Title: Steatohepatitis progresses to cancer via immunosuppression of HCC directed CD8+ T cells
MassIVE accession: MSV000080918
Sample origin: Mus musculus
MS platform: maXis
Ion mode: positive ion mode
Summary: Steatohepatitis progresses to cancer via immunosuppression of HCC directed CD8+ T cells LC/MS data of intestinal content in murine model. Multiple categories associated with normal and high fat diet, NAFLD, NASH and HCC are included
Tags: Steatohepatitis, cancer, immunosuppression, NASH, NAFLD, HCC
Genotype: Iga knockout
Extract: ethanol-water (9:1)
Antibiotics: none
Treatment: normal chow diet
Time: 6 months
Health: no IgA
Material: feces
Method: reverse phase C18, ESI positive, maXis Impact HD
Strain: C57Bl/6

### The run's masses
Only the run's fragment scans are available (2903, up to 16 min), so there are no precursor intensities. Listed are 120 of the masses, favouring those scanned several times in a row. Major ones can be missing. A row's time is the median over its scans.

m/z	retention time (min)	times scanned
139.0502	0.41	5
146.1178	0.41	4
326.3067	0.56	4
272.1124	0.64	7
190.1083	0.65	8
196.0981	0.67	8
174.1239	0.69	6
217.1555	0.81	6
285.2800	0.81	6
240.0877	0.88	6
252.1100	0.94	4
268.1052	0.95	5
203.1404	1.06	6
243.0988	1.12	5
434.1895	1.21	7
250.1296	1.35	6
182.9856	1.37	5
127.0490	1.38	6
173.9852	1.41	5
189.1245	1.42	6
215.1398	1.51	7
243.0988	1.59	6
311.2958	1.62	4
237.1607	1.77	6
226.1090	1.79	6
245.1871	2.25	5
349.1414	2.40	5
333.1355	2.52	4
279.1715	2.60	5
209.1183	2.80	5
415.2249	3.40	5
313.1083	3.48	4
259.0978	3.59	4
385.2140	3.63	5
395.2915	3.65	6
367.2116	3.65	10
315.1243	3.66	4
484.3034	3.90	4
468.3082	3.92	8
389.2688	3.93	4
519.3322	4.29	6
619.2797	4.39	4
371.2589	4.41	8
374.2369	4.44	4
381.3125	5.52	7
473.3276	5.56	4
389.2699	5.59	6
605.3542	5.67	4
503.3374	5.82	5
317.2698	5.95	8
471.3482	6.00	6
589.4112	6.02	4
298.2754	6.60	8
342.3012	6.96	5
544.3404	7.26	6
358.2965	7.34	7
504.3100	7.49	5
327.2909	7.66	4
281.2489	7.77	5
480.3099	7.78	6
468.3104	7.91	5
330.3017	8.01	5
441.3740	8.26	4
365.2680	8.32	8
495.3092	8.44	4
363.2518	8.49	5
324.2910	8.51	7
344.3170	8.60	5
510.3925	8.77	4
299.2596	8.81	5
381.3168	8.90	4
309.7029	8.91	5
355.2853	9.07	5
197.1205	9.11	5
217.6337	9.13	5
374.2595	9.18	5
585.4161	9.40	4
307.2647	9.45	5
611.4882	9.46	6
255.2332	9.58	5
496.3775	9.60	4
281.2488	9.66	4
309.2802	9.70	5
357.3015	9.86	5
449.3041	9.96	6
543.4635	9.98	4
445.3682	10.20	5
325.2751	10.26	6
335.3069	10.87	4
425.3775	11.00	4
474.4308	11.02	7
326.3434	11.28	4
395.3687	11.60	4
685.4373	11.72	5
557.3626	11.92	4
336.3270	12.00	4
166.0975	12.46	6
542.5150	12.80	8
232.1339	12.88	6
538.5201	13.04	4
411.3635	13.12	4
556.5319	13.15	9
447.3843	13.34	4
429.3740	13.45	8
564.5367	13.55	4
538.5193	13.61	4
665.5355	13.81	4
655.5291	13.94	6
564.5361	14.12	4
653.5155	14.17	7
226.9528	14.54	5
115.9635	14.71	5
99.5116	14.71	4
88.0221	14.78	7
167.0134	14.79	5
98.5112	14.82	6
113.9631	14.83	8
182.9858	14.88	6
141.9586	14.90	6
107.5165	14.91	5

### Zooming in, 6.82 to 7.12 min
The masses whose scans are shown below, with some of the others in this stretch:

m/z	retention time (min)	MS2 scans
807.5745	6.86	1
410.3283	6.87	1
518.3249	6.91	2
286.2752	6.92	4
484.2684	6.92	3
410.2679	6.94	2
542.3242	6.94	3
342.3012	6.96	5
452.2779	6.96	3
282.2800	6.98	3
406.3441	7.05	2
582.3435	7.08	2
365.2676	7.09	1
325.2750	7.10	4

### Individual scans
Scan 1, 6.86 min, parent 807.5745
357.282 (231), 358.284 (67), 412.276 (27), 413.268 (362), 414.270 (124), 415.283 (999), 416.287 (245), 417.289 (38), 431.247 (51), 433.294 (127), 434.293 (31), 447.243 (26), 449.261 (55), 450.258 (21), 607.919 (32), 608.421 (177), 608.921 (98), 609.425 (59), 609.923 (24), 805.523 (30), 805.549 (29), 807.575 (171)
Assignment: Ion formula C48H80NaO8+; adduct and structure open. This scan alone may not settle the call.
Annotated peaks:
- m/z 807.575 C48H80NaO8+ precursor
- m/z 433.294 C26H41O5+
- m/z 413.268 C26H37O4+

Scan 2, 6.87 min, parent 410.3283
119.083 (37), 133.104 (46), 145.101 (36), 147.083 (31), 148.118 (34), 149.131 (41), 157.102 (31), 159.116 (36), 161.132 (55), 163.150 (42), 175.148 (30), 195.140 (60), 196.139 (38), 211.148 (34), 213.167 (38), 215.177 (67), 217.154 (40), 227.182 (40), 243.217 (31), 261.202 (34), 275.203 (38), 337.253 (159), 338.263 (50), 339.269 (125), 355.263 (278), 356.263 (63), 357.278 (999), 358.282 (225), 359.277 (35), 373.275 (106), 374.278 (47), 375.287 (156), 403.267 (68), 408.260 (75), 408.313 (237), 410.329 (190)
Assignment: Ion formula C24H44NO4+; adduct and structure open. This scan alone may not settle the call.
Possible structures for C24H40O4 [M+NH4]+ (probability):
- Hyodeoxycholic acid, CC(CCC(=O)O)C1CCC2C3CC(O)C4CC(O)CCC4(C)C3CCC12C, p=6%
- ChenoDeoxyCholic acid, CC(CCC(=O)O)C1CCC2C3C(O)CC4CC(O)CCC4(C)C3CCC12C, p=5%
- Isodeoxycholic acid, CC(CCC(=O)O)C1CCC2C3C(O)CC4CCCCC4(C)C3CC(O)C12C, p=3%
- none of these, p=86%
Annotated peaks:
- m/z 410.329 C24H44NO4+ precursor
- m/z 375.287 C24H39O3+ (loss of H2O + NH3)
- m/z 357.278 C24H37O2+ (loss of 2 H2O + NH3)
- m/z 339.269 C24H35O+
- m/z 161.132 C12H17+

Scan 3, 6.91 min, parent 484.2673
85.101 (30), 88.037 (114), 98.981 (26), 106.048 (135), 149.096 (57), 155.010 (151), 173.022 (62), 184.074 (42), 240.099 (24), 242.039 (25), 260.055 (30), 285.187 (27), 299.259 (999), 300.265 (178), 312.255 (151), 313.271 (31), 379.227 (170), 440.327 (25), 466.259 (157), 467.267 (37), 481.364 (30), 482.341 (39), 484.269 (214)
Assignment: Ion formula C21H43NO9P+; adduct and structure open. This scan alone may not settle the call.

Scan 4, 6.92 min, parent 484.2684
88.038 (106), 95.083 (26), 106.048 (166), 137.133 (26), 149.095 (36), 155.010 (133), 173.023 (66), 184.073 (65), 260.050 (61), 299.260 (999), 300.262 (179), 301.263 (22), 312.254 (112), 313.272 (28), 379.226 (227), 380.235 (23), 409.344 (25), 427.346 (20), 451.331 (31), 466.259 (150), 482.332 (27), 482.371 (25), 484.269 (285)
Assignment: Ion formula C21H43NO9P+; adduct and structure open. This scan alone may not settle the call.

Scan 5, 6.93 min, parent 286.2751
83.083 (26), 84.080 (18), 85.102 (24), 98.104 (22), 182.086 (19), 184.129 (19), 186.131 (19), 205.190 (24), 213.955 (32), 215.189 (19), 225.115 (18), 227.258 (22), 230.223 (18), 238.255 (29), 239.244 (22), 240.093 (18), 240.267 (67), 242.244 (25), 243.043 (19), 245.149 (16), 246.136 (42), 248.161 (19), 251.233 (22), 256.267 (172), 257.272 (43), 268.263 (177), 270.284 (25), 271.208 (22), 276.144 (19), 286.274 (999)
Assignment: Ion C17H36NO2+, likely [M+H]+ of C17H35NO2; structure open.

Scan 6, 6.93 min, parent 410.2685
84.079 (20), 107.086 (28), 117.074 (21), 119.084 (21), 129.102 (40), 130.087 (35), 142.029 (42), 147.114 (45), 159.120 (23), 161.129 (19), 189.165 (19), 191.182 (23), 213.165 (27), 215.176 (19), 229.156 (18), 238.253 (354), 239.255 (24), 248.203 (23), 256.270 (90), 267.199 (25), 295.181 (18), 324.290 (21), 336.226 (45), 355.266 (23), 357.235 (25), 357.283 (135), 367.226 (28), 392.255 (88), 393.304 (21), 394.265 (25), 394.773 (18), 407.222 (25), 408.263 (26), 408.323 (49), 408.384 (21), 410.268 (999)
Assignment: Losses from the precursor: H2O to 392.255. By mass alone: 129.102 C6H13N2O+.

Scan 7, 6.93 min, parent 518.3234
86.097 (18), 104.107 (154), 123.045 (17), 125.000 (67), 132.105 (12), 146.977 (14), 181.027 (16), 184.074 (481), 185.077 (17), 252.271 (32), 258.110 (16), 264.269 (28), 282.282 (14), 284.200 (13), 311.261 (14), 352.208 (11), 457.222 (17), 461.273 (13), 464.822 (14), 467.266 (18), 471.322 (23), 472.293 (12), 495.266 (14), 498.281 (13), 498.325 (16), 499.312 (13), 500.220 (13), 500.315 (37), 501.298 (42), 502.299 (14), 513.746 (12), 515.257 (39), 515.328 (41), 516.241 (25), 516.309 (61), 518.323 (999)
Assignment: Ion C26H49NO7P+, likely [M+H]+ of C26H48NO7P; structure open.
Annotated peaks:
- m/z 518.323 C26H49NO7P+ precursor
- m/z 501.298 C26H46O7P+ (loss of NH3)
- m/z 500.315 C26H47NO6P+ (loss of H2O)
- m/z 264.269 C18H34N+
- m/z 184.074 C5H15NO4P+
- m/z 125.000 C2H6O4P+
- m/z 104.107 C5H14NO+

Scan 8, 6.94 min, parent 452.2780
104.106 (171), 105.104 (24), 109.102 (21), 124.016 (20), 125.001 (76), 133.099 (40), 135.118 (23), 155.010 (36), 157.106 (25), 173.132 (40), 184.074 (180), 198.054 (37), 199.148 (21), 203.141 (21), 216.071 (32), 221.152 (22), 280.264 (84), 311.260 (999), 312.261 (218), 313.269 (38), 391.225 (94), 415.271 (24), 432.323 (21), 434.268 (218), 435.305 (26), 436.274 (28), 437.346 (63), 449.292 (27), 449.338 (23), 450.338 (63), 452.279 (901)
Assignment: Ion formula C21H43NO7P+; adduct and structure open. This scan alone may not settle the call.

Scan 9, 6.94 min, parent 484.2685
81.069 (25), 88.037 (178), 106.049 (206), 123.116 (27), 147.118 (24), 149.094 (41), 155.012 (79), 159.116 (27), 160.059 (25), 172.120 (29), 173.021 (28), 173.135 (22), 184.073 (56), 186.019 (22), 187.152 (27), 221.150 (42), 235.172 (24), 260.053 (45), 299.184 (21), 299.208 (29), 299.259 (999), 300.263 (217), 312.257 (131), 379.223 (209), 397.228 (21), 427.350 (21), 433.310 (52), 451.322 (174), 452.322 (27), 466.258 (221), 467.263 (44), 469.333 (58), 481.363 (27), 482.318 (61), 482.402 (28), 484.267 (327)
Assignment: Ion formula C21H43NO9P+; adduct and structure open.

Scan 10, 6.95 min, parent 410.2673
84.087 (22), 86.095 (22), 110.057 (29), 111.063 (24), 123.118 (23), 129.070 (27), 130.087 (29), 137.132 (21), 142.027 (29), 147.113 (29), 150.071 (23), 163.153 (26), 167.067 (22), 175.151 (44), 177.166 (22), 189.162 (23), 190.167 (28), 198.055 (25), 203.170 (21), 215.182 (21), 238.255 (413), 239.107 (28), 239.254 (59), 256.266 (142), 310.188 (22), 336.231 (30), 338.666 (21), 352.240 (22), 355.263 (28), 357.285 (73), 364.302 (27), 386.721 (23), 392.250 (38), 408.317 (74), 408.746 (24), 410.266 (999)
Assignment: Tentative composition C19H41NO6P+.

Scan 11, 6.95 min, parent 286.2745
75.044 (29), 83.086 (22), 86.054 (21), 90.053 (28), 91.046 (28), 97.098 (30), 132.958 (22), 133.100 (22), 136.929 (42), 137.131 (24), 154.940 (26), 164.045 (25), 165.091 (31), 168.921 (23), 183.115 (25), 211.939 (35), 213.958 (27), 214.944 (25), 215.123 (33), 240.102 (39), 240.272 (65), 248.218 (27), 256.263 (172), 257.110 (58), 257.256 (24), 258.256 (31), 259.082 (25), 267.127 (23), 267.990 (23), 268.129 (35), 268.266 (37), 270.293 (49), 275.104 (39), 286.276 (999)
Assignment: Losses from the precursor: CH2O to 256.263. By mass alone: 83.086 C6H11+, 75.044 C3H7O2+.

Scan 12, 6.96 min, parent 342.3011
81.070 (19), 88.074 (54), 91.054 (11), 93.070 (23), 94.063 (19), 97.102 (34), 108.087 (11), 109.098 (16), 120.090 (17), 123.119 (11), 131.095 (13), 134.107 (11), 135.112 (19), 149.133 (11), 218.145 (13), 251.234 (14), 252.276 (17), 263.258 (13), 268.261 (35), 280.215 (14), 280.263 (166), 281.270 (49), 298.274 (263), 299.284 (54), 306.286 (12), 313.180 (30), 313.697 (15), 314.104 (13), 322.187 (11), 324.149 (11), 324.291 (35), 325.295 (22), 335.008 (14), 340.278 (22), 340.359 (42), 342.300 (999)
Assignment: Ion C20H40NO3+, likely [M+H]+ of C20H39NO3; structure open.
Annotated peaks:
- m/z 342.300 C20H40NO3+ precursor
- m/z 298.274 C18H36NO2+ (loss of C2H4O)
- m/z 280.263 C18H34NO+ (loss of C2H6O2)
- m/z 149.133 C11H17+
- m/z 97.102 C7H13+
- m/z 93.070 C7H9+
- m/z 91.054 C7H7+
- m/z 81.070 C6H9+

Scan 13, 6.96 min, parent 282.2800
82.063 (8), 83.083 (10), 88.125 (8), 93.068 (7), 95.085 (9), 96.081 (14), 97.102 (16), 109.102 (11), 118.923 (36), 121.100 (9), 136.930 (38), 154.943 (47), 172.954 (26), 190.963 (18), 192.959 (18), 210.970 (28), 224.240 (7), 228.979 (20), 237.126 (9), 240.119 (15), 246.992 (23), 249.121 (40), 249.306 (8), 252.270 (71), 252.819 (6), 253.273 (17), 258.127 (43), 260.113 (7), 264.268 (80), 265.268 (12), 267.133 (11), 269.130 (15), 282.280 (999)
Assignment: Ion formula C18H36NO+; adduct and structure open. This scan alone may not settle the call.

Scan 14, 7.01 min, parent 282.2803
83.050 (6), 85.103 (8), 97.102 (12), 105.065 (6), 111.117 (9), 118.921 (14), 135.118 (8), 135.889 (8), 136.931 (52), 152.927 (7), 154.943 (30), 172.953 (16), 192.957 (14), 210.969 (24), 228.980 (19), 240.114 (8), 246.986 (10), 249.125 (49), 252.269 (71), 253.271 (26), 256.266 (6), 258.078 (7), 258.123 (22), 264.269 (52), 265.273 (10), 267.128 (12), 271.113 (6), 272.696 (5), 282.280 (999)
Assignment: Tentative composition C18H36NO+.

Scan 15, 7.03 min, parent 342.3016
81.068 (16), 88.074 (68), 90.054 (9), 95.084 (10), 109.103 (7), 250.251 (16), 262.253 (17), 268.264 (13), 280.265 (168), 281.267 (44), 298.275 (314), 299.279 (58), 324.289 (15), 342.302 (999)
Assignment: Ion formula C20H40NO3+; adduct and structure open. This scan alone may not settle the call.

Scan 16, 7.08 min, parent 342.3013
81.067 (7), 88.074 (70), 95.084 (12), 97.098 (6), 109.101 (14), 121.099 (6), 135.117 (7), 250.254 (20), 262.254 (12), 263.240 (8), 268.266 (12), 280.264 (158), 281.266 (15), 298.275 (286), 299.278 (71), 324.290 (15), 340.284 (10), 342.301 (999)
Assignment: Ion formula C20H40NO3+; adduct and structure open. This scan alone may not settle the call.

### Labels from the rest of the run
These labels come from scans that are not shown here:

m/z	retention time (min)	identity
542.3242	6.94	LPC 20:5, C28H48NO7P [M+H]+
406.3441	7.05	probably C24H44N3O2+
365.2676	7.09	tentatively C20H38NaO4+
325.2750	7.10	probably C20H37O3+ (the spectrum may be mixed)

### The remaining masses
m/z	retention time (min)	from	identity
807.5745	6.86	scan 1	probably C48H80NaO8+
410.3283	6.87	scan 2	probably C24H44NO4+
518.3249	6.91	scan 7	probably C26H48NO7P [M+H]+
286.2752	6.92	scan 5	probably C17H35NO2 [M+H]+
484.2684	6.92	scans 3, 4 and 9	probably C21H43NO9P+
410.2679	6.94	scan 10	tentatively C19H41NO6P+
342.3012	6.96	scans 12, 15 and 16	probably C20H39NO3 [M+H]+
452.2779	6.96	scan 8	probably C21H43NO7P+
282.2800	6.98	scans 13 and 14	probably C18H36NO+
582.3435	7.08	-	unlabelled